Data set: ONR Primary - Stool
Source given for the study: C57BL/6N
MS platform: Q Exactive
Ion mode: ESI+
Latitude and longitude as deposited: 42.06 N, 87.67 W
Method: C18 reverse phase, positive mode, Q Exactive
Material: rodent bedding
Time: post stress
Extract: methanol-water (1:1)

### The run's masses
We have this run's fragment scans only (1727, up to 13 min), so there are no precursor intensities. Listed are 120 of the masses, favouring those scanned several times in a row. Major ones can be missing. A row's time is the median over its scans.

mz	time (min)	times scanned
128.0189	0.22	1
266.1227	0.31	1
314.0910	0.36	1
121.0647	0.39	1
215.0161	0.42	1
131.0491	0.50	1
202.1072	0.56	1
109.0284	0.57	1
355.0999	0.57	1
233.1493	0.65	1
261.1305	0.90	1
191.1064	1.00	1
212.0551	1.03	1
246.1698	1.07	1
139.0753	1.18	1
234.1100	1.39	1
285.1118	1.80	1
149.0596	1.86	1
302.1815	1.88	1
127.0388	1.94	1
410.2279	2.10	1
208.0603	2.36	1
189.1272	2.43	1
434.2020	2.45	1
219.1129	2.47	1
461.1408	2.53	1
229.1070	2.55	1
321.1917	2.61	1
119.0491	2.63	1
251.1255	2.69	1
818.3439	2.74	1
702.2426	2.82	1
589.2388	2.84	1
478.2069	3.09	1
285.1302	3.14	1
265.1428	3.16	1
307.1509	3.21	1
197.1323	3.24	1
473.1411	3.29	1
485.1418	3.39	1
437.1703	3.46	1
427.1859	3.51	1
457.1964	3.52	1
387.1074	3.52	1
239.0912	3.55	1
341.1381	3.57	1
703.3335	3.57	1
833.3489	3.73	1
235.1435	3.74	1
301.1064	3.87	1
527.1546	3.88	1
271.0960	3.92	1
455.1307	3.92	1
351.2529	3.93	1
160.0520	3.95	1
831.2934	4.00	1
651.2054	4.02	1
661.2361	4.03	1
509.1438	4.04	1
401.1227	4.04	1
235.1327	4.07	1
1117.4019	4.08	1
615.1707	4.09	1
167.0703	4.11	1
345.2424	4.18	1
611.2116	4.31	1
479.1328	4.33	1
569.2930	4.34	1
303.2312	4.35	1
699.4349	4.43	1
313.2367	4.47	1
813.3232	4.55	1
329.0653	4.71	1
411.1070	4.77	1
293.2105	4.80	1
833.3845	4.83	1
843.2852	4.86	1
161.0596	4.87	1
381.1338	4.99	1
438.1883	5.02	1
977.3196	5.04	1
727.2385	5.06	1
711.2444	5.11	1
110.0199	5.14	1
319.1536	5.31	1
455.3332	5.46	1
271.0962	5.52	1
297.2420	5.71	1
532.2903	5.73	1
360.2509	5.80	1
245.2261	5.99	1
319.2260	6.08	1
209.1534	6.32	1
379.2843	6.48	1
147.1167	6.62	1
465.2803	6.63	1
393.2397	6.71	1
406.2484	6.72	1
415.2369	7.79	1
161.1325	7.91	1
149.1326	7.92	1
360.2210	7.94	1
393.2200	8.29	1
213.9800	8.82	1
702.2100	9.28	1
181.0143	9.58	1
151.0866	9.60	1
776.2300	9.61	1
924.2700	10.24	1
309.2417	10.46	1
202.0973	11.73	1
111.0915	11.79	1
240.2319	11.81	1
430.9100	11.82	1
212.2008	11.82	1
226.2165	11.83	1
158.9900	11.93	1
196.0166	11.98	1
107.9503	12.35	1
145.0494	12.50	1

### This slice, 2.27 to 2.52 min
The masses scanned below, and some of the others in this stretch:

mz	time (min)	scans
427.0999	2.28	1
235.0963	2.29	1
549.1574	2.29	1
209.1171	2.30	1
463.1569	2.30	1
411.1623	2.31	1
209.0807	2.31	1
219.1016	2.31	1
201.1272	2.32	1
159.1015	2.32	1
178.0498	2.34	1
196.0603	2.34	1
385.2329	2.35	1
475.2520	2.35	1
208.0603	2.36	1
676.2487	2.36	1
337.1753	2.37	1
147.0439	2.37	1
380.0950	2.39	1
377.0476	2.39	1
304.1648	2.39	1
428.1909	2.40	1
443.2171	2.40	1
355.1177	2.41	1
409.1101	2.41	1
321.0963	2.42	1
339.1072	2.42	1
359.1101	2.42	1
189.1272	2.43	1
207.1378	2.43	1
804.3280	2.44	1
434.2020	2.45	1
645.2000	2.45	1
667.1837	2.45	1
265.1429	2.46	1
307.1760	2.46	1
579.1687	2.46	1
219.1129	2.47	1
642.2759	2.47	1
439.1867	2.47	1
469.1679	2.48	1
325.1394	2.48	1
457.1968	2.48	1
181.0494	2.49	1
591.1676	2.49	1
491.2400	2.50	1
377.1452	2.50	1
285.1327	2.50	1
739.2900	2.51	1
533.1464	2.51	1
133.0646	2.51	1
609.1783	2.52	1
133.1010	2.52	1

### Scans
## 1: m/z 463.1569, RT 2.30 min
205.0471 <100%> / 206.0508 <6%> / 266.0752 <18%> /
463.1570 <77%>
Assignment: Ion C21H28NaO10+, likely [M+Na]+ of C21H28O10; structure open. (p = 0.90).
Ranked candidates for C21H28O10 [M+Na]+: COc1cc(C(O)C(CO)Oc2c(OC)cc(C(O)C(O)CO)cc2OC)ccc1O: 39% | none of these: 61%
Peak formulas, by exact mass: 205.0471: C9H10NaO4+ | 266.0752: C11H15NaO6+• | 463.1570: precursor

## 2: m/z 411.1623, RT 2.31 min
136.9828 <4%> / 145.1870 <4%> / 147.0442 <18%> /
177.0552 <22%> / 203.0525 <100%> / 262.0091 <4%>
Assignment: Candidate ion formulas, none certain: C18H28NaO9+ 0.48; C24H27O4S+ 0.26. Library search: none.

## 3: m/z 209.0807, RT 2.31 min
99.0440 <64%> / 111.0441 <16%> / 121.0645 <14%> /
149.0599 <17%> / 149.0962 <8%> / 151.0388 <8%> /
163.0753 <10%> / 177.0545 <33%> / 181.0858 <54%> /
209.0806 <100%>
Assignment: The ion is C11H13O4+. (p = 0.99).
Peak formulas, by exact mass: 99.0440: C5H7O2+ | 111.0441: C6H7O2+ | 121.0645: C8H9O+ | 149.0599: C9H9O2+ | 151.0388: C8H7O3+ | 163.0753: C10H11O2+ | 177.0545: C10H9O3+ | 181.0858: C10H13O3+ | 209.0806: precursor

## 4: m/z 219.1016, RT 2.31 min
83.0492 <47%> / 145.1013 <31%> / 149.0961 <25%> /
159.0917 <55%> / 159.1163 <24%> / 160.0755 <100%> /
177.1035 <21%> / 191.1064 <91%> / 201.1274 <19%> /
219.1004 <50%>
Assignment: The ion is C13H15O3+. (p = 0.99).
Peak formulas, by exact mass: 83.0492: C5H7O+ | 145.1013: C11H13+ | 149.0961: C10H13O+ | 191.1064: C12H15O2+ | 219.1004: precursor

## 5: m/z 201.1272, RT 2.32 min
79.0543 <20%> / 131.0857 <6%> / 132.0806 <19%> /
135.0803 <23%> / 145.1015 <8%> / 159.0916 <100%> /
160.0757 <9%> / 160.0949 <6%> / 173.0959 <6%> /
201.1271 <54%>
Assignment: The ion is C14H17O+. Much of the strong signal is not assigned to this ion.

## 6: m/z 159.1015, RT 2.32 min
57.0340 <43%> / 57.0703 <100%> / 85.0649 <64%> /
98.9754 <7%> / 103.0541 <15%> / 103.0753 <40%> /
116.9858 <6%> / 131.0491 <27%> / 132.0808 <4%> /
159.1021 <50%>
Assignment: The ion is C8H15O3+. (p = 1.00).
Ranked candidates: 3-oxopropyl 3-methylbutanoate, CC(C)CC(=O)OCCC=O as [M+H]+: 7% | pentanoic acid 2,3-dihydroxy-propyl ester, CCCCC(=O)OCC(O)CO as [M+H-H2O]+: 4% | 1,3-dihydroxypropan-2-yl 3-methylbutanoate, CC(C)CC(=O)OC(CO)CO as [M+H-H2O]+: 3% | none of these: 86%
Peak formulas, by exact mass: 57.0340: C3H5O+ | 57.0703: C4H9+ | 85.0649: C5H9O+ | 103.0753: C5H11O2+ | 159.1021: precursor

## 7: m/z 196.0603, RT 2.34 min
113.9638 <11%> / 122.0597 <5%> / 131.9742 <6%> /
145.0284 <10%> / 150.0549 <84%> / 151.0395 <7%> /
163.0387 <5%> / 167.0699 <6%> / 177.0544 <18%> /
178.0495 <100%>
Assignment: Ion C9H10NO4+, likely [M+H]+ of C9H9NO4; structure open. (p = 0.93).
Ranked candidates for C9H9NO4 [M+H]+: 2-Hydroxy-7-methoxy-2H-1,4-benzoxazin-3(4H)-one, COc1ccc2c(c1)OC(O)C(=O)N2: 33% | none of these: 67%
Peak formulas, by exact mass: 122.0597: C7H8NO+ | 150.0549: C8H8NO2+ | 151.0395: C8H7O3+ | 178.0495: C9H8NO3+

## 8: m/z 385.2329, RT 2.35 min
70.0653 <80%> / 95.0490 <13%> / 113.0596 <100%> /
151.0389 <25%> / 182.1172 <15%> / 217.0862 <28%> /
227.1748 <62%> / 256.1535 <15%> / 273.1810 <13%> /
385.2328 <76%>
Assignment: The ion is C19H33N2O6+. (p = 0.92).
Peak formulas, by exact mass: 70.0653: C4H8N+ | 95.0490: C6H7O+ | 113.0596: C6H9O2+ | 151.0389: C8H7O3+ | 182.1172: C10H16NO2+ | 227.1748: C12H23N2O2+ | 256.1535: C13H22NO4+ | 273.1810: C13H25N2O4+ | 385.2328: precursor

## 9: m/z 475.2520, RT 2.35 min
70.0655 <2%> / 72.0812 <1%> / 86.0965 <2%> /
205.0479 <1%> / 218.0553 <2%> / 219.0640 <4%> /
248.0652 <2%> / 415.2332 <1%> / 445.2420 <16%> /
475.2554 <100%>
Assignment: Precursor loses CH2O to 445.2420. Fragments with one fitting formula: 86.0965 C5H12N+, 72.0812 C4H10N+, 70.0655 C4H8N+. Formula: undetermined. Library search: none.

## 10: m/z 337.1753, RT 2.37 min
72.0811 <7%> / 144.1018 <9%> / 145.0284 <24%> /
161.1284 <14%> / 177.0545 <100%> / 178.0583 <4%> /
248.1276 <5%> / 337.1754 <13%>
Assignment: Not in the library, but it fragments like Diferuloyl putrescine (COc1cc(C=CC(=O)NCCCCNC(=O)C=Cc2ccc(O)c(OC)c2)ccc1O) offset by -104.0262 = -C7H4O. Likely C17H24N2O5, observed as [M+H]+. Treat the relationship as a lead only.
Peak formulas, by exact mass: 144.1018: C7H14NO2+ | 145.0284: C9H5O2+ | 161.1284: C7H17N2O2+ | 177.0545: C10H9O3+ | 248.1276: C14H18NO3+ | 337.1754: precursor

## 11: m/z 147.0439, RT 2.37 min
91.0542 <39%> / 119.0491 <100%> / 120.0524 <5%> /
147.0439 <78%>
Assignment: The ion is C9H7O2+. (p = 1.00).
Peak formulas, by exact mass: 91.0542: C7H7+ | 119.0491: C8H7O+ | 147.0439: precursor

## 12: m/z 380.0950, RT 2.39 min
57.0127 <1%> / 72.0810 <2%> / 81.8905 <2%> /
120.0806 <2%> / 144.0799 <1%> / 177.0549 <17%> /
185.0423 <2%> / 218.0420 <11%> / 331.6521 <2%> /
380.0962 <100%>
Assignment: [M+Na]+ of C15H19NO9; a weak lead is HMBOA + O-Hex, COc1ccc2c(c1)OC(OC1OC(CO)C(O)C(O)C1O)C(=O)N2 or something close to it. This scan alone may not settle the call. (p = 0.66).
Peak formulas, by exact mass: 72.0810: C4H10N+ | 120.0806: C8H10N+ | 144.0799: C10H10N+ | 177.0549: C10H9O3+ | 185.0423: C6H10NaO5+ | 218.0420: C9H9NNaO4+ | 380.0962: precursor

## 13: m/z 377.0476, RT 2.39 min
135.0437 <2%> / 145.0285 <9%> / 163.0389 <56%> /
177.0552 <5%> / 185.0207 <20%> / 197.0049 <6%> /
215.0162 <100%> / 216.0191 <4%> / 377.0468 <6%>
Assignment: Ion C15H14NaO10+, likely [M+Na]+ of C15H14O10; structure open. (p = 1.00).
Ranked candidates for C15H14O10 [M+Na]+: 2-caffeoylisocitric acid, O=C(O)CC(C(=O)O)C(OC(=O)C=Cc1ccc(O)c(O)c1)C(=O)O: 13% | O=C(C=Cc1ccc(O)c(O)c1)OC1C(O)C(=O)OC1C(O)C(=O)O: 7% | none of these: 80%
Peak formulas, by exact mass: 145.0285: C9H5O2+ | 163.0389: C9H7O3+ | 177.0552: C10H9O3+ | 185.0207: C9H6NaO3+ | 197.0049: C6H6NaO6+ | 215.0162: C6H8NaO7+ | 377.0468: precursor

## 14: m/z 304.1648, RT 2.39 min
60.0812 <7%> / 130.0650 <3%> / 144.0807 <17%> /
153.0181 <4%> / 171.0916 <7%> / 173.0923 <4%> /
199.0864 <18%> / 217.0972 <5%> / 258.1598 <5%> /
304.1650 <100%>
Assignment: The ion is C16H22N3O3+. (p = 0.99).
Ranked candidates for C16H22N3O3 [M]+: C[N+](C)(C)CC(=O)NC(Cc1c[nH]c2ccccc12)C(=O)O (in silico): 22% | none of these: 78%
Peak formulas, by exact mass: 60.0812: C3H10N+ | 130.0650: C9H8N+ | 144.0807: C10H10N+ | 171.0916: C11H11N2+ | 173.0923: C7H13N2O3+ | 199.0864: C12H11N2O+ | 217.0972: C12H13N2O2+ | 258.1598: C15H20N3O+ | 304.1650: precursor

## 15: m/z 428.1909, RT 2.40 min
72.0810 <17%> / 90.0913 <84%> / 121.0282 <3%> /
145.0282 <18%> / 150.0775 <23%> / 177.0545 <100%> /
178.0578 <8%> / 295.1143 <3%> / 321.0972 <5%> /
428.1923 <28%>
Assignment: Fragments with one fitting formula: 150.0775 C6H8N5+, 90.0913 C4H12NO+, 72.0810 C4H10N+. Formula: undetermined. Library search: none.

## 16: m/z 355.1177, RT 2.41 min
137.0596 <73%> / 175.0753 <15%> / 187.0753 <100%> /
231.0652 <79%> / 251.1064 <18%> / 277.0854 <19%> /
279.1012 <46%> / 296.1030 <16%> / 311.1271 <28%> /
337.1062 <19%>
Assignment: The ion is C20H19O6+. (p = 1.00).
Peak formulas, by exact mass: 137.0596: C8H9O2+ | 175.0753: C11H11O2+ | 187.0753: C12H11O2+ | 231.0652: C13H11O4+ | 251.1064: C17H15O2+ | 277.0854: C18H13O3+ | 279.1012: C18H15O3+ | 311.1271: C19H19O4+ | 337.1062: C20H17O5+

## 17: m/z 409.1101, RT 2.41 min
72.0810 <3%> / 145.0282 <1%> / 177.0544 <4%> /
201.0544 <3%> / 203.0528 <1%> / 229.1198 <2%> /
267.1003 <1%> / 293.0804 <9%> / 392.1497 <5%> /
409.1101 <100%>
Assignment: Fragments with one fitting formula: 72.0810 C4H10N+. Formula: undetermined. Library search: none.

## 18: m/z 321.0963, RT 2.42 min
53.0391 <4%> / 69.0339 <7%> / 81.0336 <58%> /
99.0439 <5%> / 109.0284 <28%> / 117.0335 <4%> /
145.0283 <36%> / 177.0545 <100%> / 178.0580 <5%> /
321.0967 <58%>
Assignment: The ion is C16H17O7+. (p = 0.94).
Peak formulas, by exact mass: 69.0339: C4H5O+ | 81.0336: C5H5O+ | 99.0439: C5H7O2+ | 109.0284: C6H5O2+ | 117.0335: C8H5O+ | 145.0283: C9H5O2+ | 177.0545: C10H9O3+ | 321.0967: precursor

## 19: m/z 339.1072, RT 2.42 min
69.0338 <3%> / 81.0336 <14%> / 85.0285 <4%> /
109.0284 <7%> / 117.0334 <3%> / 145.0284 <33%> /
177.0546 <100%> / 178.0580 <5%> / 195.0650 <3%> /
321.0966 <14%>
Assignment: The ion is C16H19O8+. (p = 1.00).
Peak formulas, by exact mass: 81.0336: C5H5O+ | 85.0285: C4H5O2+ | 109.0284: C6H5O2+ | 145.0284: C9H5O2+ | 177.0546: C10H9O3+ | 321.0966: C16H17O7+

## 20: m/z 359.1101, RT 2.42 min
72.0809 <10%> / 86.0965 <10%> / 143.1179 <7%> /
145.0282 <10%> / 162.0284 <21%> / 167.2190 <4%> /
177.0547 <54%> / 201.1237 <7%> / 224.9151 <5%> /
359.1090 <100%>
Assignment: Fragments with one fitting formula: 143.1179 C7H15N2O+, 86.0965 C5H12N+, 72.0809 C4H10N+. Commonly read as 86.0965 (leucine or isoleucine immonium), though other structures fit. Formula: undetermined. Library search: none.

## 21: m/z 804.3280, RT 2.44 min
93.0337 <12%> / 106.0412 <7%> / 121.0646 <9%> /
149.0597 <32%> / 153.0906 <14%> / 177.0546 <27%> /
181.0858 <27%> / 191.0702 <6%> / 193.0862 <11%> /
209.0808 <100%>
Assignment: Fragments with one fitting formula: 121.0646 C8H9O+, 93.0337 C6H5O+. Formula: undetermined. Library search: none.

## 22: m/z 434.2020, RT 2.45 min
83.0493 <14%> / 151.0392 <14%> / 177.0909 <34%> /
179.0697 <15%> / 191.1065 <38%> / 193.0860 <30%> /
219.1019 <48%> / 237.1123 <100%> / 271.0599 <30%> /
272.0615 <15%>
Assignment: Ion C19H32NO10+, likely [M+NH4]+ of C19H28O10; structure open. (p = 0.88).
Peak formulas, by exact mass: 83.0493: C5H7O+ | 151.0392: C8H7O3+ | 177.0909: C11H13O2+ | 179.0697: C10H11O3+ | 191.1065: C12H15O2+ | 193.0860: C11H13O3+ | 219.1019: C13H15O3+ | 237.1123: C13H17O4+

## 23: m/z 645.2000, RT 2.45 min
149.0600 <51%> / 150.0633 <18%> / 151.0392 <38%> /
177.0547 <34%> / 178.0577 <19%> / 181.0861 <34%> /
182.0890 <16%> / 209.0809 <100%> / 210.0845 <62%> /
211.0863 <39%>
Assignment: The ion is C28H37O17+. This ion alone may not settle the call. (p = 0.95).
Peak formulas, by exact mass: 149.0600: C9H9O2+ | 151.0392: C8H7O3+ | 177.0547: C10H9O3+ | 181.0861: C10H13O3+ | 209.0809: C11H13O4+

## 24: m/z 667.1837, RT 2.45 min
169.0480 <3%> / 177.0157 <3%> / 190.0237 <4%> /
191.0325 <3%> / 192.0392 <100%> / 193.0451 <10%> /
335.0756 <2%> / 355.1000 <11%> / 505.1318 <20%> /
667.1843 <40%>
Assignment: Ion C28H36NaO17+, likely [M+Na]+ of C28H36O17; structure open. (p = 0.98).
Peak formulas, by exact mass: 192.0392: C8H9NaO4+• | 355.1000: C14H20NaO9+ | 505.1318: C22H26NaO12+ | 667.1843: precursor

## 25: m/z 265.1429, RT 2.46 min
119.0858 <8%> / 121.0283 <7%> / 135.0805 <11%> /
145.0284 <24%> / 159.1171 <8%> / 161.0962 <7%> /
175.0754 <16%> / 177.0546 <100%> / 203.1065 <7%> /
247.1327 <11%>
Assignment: The ion is C15H21O4+. (p = 1.00).
Peak formulas, by exact mass: 119.0858: C9H11+ | 121.0283: C7H5O2+ | 135.0805: C9H11O+ | 145.0284: C9H5O2+ | 159.1171: C12H15+ | 161.0962: C11H13O+ | 175.0754: C11H11O2+ | 177.0546: C10H9O3+ | 203.1065: C13H15O2+ | 247.1327: C15H19O3+

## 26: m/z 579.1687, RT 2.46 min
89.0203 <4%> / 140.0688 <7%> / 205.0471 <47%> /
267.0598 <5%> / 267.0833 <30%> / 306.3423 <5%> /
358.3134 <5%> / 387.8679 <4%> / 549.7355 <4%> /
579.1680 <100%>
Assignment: Ion C25H32NaO14+, likely [M+Na]+ of C25H32O14; structure open. This scan alone may not settle the call. (p = 0.87).
Ranked candidates for C25H32O14 [M+Na]+: COc1cc(C(=O)OCC2OC(Oc3c(OC)cc(C(O)C(O)CO)cc3OC)C(O)C(O)C2O)ccc1O (in silico): 11% | none of these: 89%
Peak formulas, by exact mass: 205.0471: C9H10NaO4+ | 267.0833: C11H16NaO6+ | 579.1680: precursor

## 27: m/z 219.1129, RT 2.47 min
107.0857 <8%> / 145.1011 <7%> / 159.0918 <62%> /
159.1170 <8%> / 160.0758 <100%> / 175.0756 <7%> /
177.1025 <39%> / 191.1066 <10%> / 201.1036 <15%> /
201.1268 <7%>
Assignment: [M+H]+ of C12H14N2O2; a weak lead is N-Acetylserotonin, CC(=O)NCCc1c[nH]c2ccc(O)cc12 or something close to it. (p = 0.52).
Ranked candidates for C12H14N2O2 [M+H]+: N-Acetylserotonin, CC(=O)NCCc1c[nH]c2ccc(O)cc12: 9% | N-[2-(2-oxo-1,3-dihydroindol-3-yl)ethyl]acetamide, CC(=O)NCCC1C(=O)Nc2ccccc21: 9% | 1-acetyl-1,2,3,3a,8,8ahexahydropyrrolo[2,3-b]indol-3a-ol, CC(=O)N1CCC2(O)c3ccccc3NC12: 4% | none of these: 78%
Peak formulas, by exact mass: 107.0857: C8H11+ | 145.1011: C11H13+ | 159.0918: C10H11N2+ | 160.0758: C10H10NO+ | 175.0756: C11H11O2+ | 177.1025: C10H13N2O+

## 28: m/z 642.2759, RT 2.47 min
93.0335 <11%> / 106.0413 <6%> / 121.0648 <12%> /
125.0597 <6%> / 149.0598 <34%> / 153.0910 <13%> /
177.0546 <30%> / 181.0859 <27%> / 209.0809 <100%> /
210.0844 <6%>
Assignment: Ion C30H44NO14+, likely [M+NH4]+ of C30H40O14; structure open. (p = 0.89).
Peak formulas, by exact mass: 93.0335: C6H5O+ | 121.0648: C8H9O+ | 125.0597: C7H9O2+ | 149.0598: C9H9O2+ | 153.0910: C9H13O2+ | 177.0546: C10H9O3+ | 181.0859: C10H13O3+ | 209.0809: C11H13O4+

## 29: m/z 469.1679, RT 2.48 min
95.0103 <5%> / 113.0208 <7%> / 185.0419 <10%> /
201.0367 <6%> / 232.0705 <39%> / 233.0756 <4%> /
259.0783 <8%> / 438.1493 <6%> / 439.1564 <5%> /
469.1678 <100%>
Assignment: [M+Na]+ of C20H30O11; a weak lead is COc1cc(C=CCO)cc(OC)c1OC(CO)COC1OC(CO)C(O)C(O)C1O or something close to it. (p = 0.65).
Peak formulas, by exact mass: 95.0103: C3H4NaO2+ | 113.0208: C3H6NaO3+ | 185.0419: C6H10NaO5+ | 201.0367: C6H10NaO6+ | 232.0705: C11H13NaO4+• | 259.0783: C9H16NaO7+ | 438.1493: C19H27NaO10+• | 439.1564: C19H28NaO10+ | 469.1678: precursor

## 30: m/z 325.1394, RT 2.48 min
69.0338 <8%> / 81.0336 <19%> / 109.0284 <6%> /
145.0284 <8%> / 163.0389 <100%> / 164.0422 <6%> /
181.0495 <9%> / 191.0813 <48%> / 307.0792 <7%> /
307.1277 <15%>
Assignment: Likely Quinoxalinedione + 2Methyl +, Cc1cc2[nH]c(=O)c(=O)n(CC(O)C(O)C(O)CO)c2cc1C (C15H20N2O6, [M+H]+). (p = 0.76).
Ranked candidates for C15H20N2O6 [M+H]+: Quinoxalinedione + 2Methyl +, Cc1cc2[nH]c(=O)c(=O)n(CC(O)C(O)C(O)CO)c2cc1C: 76% | none of these: 24%
Peak formulas, by exact mass: 69.0338: C4H5O+ | 81.0336: C5H5O+ | 109.0284: C6H5O2+ | 145.0284: C9H5O2+ | 163.0389: C9H7O3+ | 181.0495: C9H9O4+ | 191.0813: C10H11N2O2+ (piece *n1c(=O)c(=O)[nH]c2cc(C)c(C)cc21) | 307.1277: C15H19N2O5+

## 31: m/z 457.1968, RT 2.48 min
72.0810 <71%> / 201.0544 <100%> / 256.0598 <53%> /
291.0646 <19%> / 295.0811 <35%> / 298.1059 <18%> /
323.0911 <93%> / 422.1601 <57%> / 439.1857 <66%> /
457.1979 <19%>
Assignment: Ion C24H29N2O7+, likely [M+H]+ of C24H28N2O7; structure open. (p = 0.92).
Ranked candidates for C24H28N2O7 [M+H]+: COc1cc(C2c3cc(O)c(OC)cc3C=C(C(=O)O)C2C(=O)NCCCCN)ccc1O (in silico): 15% | none of these: 85%
Peak formulas, by exact mass: 72.0810: C4H10N+ | 201.0544: C12H9O3+ | 256.0598: C14H10NO4+ | 295.0811: C14H15O7+ | 323.0911: C19H15O5+ | 422.1601: C24H24NO6+ | 439.1857: C24H27N2O6+ | 457.1979: precursor

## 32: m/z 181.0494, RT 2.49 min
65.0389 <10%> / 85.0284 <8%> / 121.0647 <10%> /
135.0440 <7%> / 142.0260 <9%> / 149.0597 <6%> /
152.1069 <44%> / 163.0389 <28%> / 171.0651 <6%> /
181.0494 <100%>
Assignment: The ion is C9H9O4+. (p = 1.00).
Peak formulas, by exact mass: 65.0389: C5H5+ | 85.0284: C4H5O2+ | 135.0440: C8H7O2+ | 142.0260: C6H6O4+• | 163.0389: C9H7O3+ | 181.0494: precursor

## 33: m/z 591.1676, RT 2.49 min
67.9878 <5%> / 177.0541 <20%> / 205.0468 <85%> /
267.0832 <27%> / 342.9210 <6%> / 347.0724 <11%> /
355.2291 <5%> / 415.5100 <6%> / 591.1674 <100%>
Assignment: Ion C26H32NaO14+, likely [M+Na]+ of C26H32O14; structure open. (p = 0.99).
Peak formulas, by exact mass: 177.0541: C10H9O3+ | 205.0468: C9H10NaO4+ | 267.0832: C11H16NaO6+ | 347.0724: C15H16NaO8+ | 591.1674: precursor

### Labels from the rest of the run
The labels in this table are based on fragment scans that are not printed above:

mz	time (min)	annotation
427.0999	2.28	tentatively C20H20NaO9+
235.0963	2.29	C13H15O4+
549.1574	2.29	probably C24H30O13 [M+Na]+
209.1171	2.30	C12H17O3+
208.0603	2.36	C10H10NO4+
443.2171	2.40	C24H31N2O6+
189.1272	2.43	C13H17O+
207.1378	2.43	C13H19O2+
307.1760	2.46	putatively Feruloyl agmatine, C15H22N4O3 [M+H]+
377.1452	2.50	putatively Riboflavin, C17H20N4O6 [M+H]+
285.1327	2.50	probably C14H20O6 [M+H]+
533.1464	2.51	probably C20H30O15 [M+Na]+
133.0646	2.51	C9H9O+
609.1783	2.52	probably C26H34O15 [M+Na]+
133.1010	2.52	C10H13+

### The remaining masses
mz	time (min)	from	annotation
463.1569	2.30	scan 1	probably C21H28O10 [M+Na]+
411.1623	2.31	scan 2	unlabelled
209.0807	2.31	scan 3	C11H13O4+
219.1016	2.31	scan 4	C13H15O3+
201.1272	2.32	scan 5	probably C14H17O+ (the spectrum may be mixed)
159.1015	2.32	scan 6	C8H15O3+
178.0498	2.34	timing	probably [M+H-H2O]+ of the molecule that gives 196.0603 (C9H9NO4)
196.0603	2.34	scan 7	probably C9H9NO4 [M+H]+
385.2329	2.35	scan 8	C19H33N2O6+
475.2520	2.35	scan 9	unlabelled
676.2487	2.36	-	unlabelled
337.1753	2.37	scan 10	probably C17H24N2O5 [M+H]+
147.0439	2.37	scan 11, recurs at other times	C9H7O2+ (perhaps background, or a peak's tail)
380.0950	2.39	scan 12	tentatively HMBOA + O-Hex or an isomer, C15H19NO9 [M+Na]+
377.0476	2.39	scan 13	probably C15H14O10 [M+Na]+
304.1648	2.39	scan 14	C16H22N3O3+
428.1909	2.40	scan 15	unlabelled
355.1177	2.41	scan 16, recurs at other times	C20H19O6+ (perhaps background, or a peak's tail)
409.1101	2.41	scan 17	unlabelled
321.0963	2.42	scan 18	C16H17O7+
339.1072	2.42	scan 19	C16H19O8+
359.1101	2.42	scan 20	unlabelled
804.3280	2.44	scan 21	unlabelled
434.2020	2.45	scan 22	probably C19H28O10 [M+NH4]+
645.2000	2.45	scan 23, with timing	probably [M+H]+ of the molecule that gives 667.1837 (C28H36O17)
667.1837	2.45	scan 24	probably C28H36O17 [M+Na]+
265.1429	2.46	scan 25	C15H21O4+
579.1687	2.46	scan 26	probably C25H32O14 [M+Na]+
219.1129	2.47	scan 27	tentatively N-Acetylserotonin or an isomer, C12H14N2O2 [M+H]+
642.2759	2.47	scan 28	probably C30H40O14 [M+NH4]+
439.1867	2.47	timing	probably [M+H-H2O]+ of the molecule that gives 457.1968 (C24H28N2O7)
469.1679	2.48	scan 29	tentatively COc1cc(C=CCO)cc(OC)c1OC(CO)COC1OC(CO)C(O)C(O)C1O or an isomer, C20H30O11 [M+Na]+
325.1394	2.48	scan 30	likely Quinoxalinedione + 2Methyl +, C15H20N2O6 [M+H]+
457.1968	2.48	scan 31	probably C24H28N2O7 [M+H]+
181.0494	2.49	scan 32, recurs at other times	C9H9O4+ (perhaps background, or a peak's tail)
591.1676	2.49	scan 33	probably C26H32O14 [M+Na]+
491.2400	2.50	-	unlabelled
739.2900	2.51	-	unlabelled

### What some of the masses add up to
- At 2.34 min, 2 masses probably come from one molecule, C9H9NO4: 196.0603 [M+H]+ and 178.0498 [M+H-H2O]+.
- At 2.45 min, 2 masses probably come from one molecule, C28H36O17: 667.1837 [M+Na]+ and 645.2000 [M+H]+.
- At 2.48 min, 2 masses probably come from one molecule, C24H28N2O7: 457.1968 [M+H]+ and 439.1867 [M+H-H2O]+.